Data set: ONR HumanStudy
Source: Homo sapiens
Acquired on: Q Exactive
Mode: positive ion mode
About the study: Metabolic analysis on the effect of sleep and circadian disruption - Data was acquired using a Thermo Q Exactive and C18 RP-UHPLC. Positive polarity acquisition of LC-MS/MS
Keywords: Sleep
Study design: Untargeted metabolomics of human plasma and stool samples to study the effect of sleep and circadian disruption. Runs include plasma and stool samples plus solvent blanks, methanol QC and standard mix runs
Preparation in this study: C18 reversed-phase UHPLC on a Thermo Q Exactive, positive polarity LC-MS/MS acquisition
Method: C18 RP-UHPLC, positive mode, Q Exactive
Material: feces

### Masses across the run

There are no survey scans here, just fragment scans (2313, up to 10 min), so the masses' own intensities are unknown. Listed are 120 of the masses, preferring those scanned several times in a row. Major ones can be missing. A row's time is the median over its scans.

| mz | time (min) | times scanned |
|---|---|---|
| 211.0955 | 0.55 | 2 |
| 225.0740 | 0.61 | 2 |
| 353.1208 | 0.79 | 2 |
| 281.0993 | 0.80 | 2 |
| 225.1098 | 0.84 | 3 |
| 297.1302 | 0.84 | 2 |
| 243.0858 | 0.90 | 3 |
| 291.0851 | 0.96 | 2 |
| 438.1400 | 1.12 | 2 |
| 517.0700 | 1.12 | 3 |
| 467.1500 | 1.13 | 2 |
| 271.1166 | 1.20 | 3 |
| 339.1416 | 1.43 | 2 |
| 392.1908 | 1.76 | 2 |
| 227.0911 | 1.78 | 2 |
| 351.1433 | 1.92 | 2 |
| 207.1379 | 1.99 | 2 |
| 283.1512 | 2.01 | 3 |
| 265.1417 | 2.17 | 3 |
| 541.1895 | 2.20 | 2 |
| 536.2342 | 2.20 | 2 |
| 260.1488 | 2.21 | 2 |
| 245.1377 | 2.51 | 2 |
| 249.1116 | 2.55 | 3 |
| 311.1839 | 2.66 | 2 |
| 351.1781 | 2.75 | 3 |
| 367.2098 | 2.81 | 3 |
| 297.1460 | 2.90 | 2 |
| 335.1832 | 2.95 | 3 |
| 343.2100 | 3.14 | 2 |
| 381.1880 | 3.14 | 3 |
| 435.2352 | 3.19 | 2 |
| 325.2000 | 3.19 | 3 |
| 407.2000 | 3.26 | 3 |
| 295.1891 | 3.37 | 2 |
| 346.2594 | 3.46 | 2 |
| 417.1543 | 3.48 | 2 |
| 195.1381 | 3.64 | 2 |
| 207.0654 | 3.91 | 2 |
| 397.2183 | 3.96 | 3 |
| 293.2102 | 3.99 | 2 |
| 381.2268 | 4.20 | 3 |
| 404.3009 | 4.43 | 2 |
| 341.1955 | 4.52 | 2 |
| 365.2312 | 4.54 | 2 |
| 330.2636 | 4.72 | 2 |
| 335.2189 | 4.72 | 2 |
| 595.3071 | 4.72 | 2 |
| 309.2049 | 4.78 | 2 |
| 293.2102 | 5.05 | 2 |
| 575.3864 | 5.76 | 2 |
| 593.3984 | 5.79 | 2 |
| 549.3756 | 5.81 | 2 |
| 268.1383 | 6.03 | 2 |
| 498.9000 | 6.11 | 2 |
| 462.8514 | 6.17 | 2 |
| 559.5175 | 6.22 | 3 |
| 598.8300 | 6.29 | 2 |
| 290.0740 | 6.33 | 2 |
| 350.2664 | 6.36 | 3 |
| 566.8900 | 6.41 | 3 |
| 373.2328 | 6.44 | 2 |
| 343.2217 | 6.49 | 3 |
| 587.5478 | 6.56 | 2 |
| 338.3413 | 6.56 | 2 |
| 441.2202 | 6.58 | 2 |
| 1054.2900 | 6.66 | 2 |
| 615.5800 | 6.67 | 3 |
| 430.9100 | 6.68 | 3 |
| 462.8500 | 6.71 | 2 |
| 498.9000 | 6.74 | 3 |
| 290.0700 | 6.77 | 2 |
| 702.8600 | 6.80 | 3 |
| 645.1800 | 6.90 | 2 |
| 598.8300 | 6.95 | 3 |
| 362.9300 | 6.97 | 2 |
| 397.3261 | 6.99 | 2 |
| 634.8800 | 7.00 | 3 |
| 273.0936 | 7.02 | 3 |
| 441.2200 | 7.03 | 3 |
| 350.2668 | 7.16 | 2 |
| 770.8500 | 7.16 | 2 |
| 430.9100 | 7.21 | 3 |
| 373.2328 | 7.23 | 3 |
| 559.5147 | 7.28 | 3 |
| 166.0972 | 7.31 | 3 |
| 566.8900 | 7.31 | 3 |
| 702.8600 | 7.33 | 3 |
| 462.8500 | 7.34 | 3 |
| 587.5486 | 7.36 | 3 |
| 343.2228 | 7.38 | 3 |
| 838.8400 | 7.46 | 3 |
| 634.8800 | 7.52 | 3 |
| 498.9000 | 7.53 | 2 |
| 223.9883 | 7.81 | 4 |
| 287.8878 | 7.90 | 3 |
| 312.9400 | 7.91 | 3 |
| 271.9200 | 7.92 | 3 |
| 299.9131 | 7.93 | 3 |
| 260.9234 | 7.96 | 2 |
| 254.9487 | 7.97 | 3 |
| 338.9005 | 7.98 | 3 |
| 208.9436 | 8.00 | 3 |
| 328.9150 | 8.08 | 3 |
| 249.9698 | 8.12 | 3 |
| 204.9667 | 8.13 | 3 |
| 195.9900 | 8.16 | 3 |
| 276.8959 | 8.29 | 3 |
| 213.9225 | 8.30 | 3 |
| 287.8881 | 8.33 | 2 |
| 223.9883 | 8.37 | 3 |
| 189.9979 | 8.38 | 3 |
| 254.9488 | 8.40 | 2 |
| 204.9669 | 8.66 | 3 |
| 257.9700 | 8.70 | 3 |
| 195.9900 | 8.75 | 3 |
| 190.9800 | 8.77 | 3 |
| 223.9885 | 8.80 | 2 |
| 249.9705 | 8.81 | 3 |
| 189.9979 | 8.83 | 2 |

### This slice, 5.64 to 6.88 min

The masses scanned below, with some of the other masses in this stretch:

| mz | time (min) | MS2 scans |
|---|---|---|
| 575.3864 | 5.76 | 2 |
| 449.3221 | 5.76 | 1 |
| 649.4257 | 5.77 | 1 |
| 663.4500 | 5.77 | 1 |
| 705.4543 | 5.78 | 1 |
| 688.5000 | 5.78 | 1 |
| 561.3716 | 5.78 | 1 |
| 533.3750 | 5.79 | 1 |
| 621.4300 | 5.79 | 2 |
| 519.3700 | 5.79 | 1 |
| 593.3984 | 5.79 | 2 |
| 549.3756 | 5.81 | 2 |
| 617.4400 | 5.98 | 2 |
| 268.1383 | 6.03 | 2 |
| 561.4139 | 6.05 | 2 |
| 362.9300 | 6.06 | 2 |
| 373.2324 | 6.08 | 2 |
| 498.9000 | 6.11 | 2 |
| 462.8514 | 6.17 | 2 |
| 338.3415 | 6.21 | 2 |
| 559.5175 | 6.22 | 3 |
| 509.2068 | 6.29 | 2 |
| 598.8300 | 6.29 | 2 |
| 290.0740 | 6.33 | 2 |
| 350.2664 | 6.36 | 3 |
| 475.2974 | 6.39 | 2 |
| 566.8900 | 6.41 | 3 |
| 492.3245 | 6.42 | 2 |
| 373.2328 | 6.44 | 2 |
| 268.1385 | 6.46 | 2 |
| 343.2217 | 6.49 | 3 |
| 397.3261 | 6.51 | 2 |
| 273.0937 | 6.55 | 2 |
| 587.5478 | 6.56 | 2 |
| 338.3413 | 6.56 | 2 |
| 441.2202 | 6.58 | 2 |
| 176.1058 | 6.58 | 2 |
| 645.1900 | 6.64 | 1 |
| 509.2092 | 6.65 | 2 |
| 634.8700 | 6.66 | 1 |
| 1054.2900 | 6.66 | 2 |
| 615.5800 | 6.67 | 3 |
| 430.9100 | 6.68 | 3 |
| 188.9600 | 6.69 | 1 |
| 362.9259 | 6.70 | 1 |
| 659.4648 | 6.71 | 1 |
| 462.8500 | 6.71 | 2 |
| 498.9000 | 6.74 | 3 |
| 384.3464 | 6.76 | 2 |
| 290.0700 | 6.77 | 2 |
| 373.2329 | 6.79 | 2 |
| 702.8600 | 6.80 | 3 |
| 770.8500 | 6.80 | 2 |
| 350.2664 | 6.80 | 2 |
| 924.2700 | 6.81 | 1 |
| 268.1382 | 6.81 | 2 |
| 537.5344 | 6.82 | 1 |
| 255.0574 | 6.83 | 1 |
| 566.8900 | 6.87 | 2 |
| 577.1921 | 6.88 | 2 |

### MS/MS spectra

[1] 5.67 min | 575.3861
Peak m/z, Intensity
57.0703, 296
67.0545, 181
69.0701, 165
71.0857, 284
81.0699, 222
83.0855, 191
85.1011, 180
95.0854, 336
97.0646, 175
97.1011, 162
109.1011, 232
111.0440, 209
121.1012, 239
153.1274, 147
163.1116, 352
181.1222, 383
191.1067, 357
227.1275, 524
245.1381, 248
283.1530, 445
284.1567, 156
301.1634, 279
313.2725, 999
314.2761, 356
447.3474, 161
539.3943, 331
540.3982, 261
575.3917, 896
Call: Small ions: 121.1012 C9H13+, 109.1011 C8H13+, 97.1011 C7H13+, 95.0854 C7H11+, 85.1011 C6H13+, 83.0855 C6H11+, 81.0699 C6H9+, 71.0857 C5H11+, 69.0701 C5H9+, 67.0545 C5H7+, 57.0703 C4H9+.

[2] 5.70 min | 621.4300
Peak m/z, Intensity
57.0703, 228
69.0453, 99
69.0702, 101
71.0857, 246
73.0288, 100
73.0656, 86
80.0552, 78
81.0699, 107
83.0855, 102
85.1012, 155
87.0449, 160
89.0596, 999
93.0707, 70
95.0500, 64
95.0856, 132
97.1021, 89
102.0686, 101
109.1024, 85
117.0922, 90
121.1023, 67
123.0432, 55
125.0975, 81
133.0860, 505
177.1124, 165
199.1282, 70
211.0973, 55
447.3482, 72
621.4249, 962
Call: Small ions: 121.1023 C9H13+, 117.0922 C6H13O2+, 109.1024 C8H13+, 97.1021 C7H13+, 95.0856 C7H11+, 95.0500 C6H7O+, 93.0707 C7H9+, 89.0596 C4H9O2+, 87.0449 C4H7O2+, 85.1012 C6H13+, 83.0855 C6H11+, 81.0699 C6H9+, 73.0656 C4H9O+, 73.0288 C3H5O2+, 71.0857 C5H11+, 69.0702 C5H9+, 69.0453 C3H5N2+, 57.0703 C4H9+. Often a marker: 89.0596 (polyethylene glycol unit); isomers are possible.

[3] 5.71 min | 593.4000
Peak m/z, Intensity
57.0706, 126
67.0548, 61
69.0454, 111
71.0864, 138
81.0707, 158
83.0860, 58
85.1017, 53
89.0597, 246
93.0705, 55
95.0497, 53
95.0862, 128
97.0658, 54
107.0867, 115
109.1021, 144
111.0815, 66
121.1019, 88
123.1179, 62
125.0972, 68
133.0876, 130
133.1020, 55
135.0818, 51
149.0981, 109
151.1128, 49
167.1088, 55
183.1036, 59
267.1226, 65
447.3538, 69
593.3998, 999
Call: Small ions: 151.1128 C10H15O+, 133.1020 C10H13+, 123.1179 C9H15+, 121.1019 C9H13+, 111.0815 C7H11O+, 109.1021 C8H13+, 107.0867 C8H11+, 97.0658 C6H9O+, 95.0862 C7H11+, 93.0705 C7H9+, 89.0597 C4H9O2+, 85.1017 C6H13+, 83.0860 C6H11+, 81.0707 C6H9+, 71.0864 C5H11+, 69.0454 C3H5N2+, 67.0548 C5H7+, 57.0706 C4H9+. Often a marker: 89.0597 (polyethylene glycol unit); isomers are possible.

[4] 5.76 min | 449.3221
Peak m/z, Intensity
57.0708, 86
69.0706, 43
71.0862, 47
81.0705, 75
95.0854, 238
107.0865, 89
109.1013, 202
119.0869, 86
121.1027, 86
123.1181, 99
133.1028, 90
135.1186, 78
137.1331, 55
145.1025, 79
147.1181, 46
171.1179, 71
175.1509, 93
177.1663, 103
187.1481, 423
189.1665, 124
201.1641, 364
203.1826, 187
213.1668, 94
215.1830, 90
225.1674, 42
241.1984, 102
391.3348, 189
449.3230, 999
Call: Ion C25H46NaO5+, likely [M+Na]+ of C25H46O5; structure open. This ion alone may not settle the call.
Peak assignments:
57.0708 C4H9+
69.0706 C5H9+
71.0862 C5H11+
81.0705 C6H9+
95.0854 C7H11+
107.0865 C8H11+
109.1013 C8H13+
123.1181 C9H15+
137.1331 C10H17+
145.1025 C11H13+
171.1179 C13H15+
187.1481 C14H19+
201.1641 C15H21+
449.3230 C25H46NaO5+ precursor

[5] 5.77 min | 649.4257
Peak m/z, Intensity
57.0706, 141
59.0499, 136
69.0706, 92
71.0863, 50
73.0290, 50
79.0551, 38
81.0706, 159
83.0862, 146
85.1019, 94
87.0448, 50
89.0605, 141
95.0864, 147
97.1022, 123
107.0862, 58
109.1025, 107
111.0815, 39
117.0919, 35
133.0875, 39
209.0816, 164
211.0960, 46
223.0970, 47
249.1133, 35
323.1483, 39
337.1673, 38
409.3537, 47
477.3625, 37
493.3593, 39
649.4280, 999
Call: Small ions: 117.0919 C6H13O2+, 111.0815 C7H11O+, 109.1025 C8H13+, 107.0862 C8H11+, 97.1022 C7H13+, 95.0864 C7H11+, 89.0605 C4H9O2+, 87.0448 C4H7O2+, 85.1019 C6H13+, 83.0862 C6H11+, 81.0706 C6H9+, 79.0551 C6H7+, 73.0290 C3H5O2+, 71.0863 C5H11+, 69.0706 C5H9+, 59.0499 C3H7O+, 57.0706 C4H9+. Often a marker: 89.0605 (polyethylene glycol unit); isomers are possible.

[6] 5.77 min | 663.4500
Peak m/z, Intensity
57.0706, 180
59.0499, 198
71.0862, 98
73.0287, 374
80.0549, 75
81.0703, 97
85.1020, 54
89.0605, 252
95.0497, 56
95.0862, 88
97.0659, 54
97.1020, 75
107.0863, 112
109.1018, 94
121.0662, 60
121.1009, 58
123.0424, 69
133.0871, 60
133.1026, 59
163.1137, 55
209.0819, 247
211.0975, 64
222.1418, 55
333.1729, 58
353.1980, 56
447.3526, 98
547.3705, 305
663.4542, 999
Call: Small ions: 121.1009 C9H13+, 109.1018 C8H13+, 107.0863 C8H11+, 97.1020 C7H13+, 97.0659 C6H9O+, 95.0862 C7H11+, 89.0605 C4H9O2+, 85.1020 C6H13+, 81.0703 C6H9+, 73.0287 C3H5O2+, 71.0862 C5H11+, 59.0499 C3H7O+, 57.0706 C4H9+. Often a marker: 89.0605 (polyethylene glycol unit); isomers are possible.

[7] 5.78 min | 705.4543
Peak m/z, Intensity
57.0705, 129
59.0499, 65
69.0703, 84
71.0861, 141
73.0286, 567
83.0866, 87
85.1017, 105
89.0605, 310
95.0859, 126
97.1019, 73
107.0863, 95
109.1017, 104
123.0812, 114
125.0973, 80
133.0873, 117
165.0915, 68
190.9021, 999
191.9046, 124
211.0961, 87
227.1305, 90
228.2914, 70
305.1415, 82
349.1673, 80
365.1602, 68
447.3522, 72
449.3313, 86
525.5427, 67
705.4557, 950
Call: Tentative composition C38H66NaO10+. This ion alone may not settle the call.
Peak assignments:
57.0705 C4H9+
59.0499 C3H7O+
69.0703 C5H9+
71.0861 C5H11+
73.0286 C3H5O2+
83.0866 C6H11+
85.1017 C6H13+
95.0859 C7H11+
97.1019 C7H13+
107.0863 C8H11+
109.1017 C8H13+
165.0915 C10H13O2+
211.0961 C11H15O4+
349.1673 C19H25O6+
365.1602 C19H25O7+
705.4557 C38H66NaO10+ precursor

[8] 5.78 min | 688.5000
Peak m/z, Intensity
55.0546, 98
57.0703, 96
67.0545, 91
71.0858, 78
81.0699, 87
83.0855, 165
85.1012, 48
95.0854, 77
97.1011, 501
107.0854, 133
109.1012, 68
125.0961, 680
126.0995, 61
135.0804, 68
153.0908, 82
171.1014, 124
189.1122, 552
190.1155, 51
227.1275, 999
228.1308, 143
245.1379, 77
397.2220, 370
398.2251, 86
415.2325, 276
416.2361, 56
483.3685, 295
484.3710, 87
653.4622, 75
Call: Tentative composition C37H70NO10+.
Peak assignments:
55.0546 C4H7+
57.0703 C4H9+
67.0545 C5H7+
71.0858 C5H11+
81.0699 C6H9+
83.0855 C6H11+
85.1012 C6H13+
95.0854 C7H11+
97.1011 C7H13+
107.0854 C8H11+
109.1012 C8H13+
135.0804 C9H11O+
153.0908 C9H13O2+
171.1014 C9H15O3+
189.1122 C9H17O4+
227.1275 C12H19O4+
245.1379 C12H21O5+
415.2325 C21H35O8+
483.3685 C28H51O6+
653.4622 C37H65O9+ loss of H2O + NH3

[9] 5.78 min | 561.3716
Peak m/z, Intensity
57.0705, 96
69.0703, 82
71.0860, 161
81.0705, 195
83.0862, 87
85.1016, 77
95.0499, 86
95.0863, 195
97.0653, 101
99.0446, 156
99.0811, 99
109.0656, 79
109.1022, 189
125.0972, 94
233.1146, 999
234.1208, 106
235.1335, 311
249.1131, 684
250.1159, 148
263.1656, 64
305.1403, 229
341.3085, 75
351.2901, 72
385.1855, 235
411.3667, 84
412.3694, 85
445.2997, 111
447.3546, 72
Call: Tentative composition C31H54NaO7+. This ion alone may not settle the call.
Peak assignments:
57.0705 C4H9+
69.0703 C5H9+
71.0860 C5H11+
81.0705 C6H9+
83.0862 C6H11+
85.1016 C6H13+
95.0499 C6H7O+
95.0863 C7H11+
97.0653 C6H9O+
99.0446 C5H7O2+
99.0811 C6H11O+
109.0656 C7H9O+
109.1022 C8H13+
233.1146 C12H18NaO3+
235.1335 C14H19O3+
249.1131 C14H17O4+
263.1656 C16H23O3+
305.1403 C17H21O5+
351.2901 C22H39O3+

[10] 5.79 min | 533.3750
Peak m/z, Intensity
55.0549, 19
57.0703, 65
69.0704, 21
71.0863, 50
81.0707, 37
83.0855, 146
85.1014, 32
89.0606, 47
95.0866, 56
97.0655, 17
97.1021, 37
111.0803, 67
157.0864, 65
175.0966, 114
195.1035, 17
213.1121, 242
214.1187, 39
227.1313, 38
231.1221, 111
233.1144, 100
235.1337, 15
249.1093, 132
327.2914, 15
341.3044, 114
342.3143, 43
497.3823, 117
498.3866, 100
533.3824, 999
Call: Small ions: 97.1021 C7H13+, 97.0655 C6H9O+, 95.0866 C7H11+, 89.0606 C4H9O2+, 85.1014 C6H13+, 83.0855 C6H11+, 81.0707 C6H9+, 71.0863 C5H11+, 69.0704 C5H9+, 57.0703 C4H9+, 55.0549 C4H7+. Often a marker: 89.0606 (polyethylene glycol unit); isomers are possible.

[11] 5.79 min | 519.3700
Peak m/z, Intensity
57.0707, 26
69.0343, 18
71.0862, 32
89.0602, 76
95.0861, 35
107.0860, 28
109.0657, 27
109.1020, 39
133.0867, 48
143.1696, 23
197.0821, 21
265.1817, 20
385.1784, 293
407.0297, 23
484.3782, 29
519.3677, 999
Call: Small ions: 109.1020 C8H13+, 109.0657 C7H9O+, 107.0860 C8H11+, 95.0861 C7H11+, 89.0602 C4H9O2+, 71.0862 C5H11+, 69.0343 C4H5O+, 57.0707 C4H9+. Often a marker: 89.0602 (polyethylene glycol unit); isomers are possible.

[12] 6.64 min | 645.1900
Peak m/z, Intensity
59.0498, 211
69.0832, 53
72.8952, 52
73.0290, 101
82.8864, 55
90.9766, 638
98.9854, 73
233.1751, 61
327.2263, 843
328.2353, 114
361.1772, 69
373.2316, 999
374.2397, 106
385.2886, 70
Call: Small ions: 73.0290 C3H5O2+, 59.0498 C3H7O+.

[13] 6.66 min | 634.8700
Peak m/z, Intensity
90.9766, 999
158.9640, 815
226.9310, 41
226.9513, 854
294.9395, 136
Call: Reads as inorganic or metal-containing ion.

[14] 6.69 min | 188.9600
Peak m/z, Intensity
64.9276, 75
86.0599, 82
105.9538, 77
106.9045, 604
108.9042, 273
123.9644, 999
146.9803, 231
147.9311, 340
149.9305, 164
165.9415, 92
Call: Reads as inorganic or metal-containing ion.

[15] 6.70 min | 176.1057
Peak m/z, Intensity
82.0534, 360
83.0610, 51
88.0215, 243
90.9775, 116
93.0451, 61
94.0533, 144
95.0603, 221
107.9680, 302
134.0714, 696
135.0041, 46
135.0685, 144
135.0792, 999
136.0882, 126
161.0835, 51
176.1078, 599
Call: No annotation.

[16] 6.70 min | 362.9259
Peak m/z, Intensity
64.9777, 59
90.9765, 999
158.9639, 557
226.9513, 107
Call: Reads as salt cluster ion.

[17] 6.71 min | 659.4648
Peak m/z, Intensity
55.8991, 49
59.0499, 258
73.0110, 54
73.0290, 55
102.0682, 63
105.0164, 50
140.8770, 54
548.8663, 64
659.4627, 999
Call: Small ions: 73.0290 C3H5O2+, 59.0499 C3H7O+.

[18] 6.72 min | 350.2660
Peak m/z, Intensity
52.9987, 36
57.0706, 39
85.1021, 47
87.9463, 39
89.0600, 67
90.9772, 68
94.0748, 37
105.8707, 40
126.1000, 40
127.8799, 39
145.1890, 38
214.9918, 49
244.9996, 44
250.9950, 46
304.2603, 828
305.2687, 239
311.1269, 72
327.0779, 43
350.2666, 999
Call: Neutral losses: CH2O2 to 304.2603. Small ions: 89.0600 C4H9O2+, 85.1021 C6H13+.

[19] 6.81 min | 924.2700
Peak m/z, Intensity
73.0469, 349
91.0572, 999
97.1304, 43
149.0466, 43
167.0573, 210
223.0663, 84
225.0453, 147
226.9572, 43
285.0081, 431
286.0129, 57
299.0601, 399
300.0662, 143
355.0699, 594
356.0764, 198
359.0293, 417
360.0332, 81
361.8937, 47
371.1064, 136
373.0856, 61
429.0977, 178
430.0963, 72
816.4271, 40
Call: Reads as siloxane background ion.

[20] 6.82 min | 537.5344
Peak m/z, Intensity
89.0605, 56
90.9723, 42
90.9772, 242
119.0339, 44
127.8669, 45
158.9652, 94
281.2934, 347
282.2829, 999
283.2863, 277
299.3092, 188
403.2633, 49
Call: The ion is C34H69N2O2+. This scan alone may not settle the call. Some main peaks are unassigned, so the spectrum may be mixed.

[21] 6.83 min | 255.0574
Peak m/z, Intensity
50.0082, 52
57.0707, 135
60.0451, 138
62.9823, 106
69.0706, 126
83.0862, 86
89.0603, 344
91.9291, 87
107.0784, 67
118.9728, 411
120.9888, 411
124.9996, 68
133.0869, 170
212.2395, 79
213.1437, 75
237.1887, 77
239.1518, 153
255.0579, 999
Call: Small ions: 89.0603 C4H9O2+, 60.0451 C2H6NO+. Often a marker: 89.0603 (polyethylene glycol unit); isomers are possible.

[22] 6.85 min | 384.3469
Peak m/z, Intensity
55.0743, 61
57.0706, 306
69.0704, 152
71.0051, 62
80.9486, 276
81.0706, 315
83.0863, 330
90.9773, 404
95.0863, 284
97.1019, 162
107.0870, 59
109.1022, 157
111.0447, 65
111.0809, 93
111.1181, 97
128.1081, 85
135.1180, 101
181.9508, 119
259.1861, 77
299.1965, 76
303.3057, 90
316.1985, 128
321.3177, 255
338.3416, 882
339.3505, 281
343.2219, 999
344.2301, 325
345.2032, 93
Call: Tentative composition C23H46NO3+.
Peak assignments:
57.0706 C4H9+
69.0704 C5H9+
81.0706 C6H9+
83.0863 C6H11+
95.0863 C7H11+
97.1019 C7H13+
109.1022 C8H13+
111.0447 C6H7O2+
111.0809 C7H11O+
111.1181 C8H15+
128.1081 C7H14NO+
135.1180 C10H15+
303.3057 C22H39+
321.3177 C22H41O+ loss of CH5NO2
338.3416 C22H44NO+ loss of CH2O2

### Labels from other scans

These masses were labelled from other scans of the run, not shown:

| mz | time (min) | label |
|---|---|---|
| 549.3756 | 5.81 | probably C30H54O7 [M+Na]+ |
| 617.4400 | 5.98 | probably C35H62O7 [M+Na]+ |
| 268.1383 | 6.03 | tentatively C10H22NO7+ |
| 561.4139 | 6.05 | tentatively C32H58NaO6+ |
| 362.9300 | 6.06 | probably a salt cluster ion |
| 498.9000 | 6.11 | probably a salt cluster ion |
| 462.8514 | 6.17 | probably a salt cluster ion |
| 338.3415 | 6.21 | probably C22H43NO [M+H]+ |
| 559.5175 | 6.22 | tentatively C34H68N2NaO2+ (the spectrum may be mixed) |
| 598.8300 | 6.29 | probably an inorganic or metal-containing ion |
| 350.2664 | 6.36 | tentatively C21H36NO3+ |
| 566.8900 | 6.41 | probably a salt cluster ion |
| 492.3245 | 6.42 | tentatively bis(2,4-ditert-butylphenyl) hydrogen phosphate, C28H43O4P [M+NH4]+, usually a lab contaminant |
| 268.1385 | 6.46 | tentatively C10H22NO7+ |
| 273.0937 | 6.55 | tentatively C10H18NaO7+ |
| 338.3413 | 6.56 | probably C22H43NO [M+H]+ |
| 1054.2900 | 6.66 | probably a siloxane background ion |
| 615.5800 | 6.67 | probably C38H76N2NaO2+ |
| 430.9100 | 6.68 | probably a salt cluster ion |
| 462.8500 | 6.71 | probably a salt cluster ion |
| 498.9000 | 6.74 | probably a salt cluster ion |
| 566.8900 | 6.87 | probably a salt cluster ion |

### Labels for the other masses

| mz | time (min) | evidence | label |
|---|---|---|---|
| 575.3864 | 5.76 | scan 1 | unknown |
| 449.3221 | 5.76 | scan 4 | probably C25H46O5 [M+Na]+ |
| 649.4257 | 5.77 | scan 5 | unknown |
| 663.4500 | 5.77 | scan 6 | unknown |
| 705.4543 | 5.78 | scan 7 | tentatively C38H66NaO10+ |
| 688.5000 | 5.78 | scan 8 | tentatively C37H70NO10+ |
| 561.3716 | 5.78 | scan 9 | tentatively C31H54NaO7+ |
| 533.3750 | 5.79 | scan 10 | unknown |
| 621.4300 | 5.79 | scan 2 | unknown |
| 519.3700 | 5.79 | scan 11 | unknown |
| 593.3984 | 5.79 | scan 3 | unknown |
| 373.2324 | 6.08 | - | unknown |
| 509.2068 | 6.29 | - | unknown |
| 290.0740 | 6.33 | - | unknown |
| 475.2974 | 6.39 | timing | probably [M+H]+ of the molecule that gives 492.3245 (C28H43O4P), usually a lab contaminant |
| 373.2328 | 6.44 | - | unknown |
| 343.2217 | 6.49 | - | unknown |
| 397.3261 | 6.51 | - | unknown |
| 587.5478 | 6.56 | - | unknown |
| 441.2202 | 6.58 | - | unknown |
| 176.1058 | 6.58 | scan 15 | unknown |
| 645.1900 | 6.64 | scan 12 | unknown |
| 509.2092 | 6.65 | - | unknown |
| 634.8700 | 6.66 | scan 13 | probably an inorganic or metal-containing ion |
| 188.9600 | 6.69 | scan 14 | probably an inorganic or metal-containing ion |
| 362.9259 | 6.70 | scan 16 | probably a salt cluster ion |
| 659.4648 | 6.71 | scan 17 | unknown |
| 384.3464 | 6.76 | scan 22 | tentatively C23H46NO3+ |
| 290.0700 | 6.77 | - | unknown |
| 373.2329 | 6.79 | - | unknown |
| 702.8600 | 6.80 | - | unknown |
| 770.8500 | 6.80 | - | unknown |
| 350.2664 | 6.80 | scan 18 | unknown |
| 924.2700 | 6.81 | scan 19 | probably a siloxane background ion |
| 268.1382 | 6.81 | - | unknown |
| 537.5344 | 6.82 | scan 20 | probably C34H69N2O2+ (the spectrum may be mixed) |
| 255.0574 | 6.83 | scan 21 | unknown |
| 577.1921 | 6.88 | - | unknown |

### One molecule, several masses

- At 6.42 min, 2 masses probably come from one molecule, tentatively bis(2,4-ditert-butylphenyl) hydrogen phosphate (C28H43O4P), usually a lab contaminant: 492.3245 [M+NH4]+ and 475.2974 [M+H]+.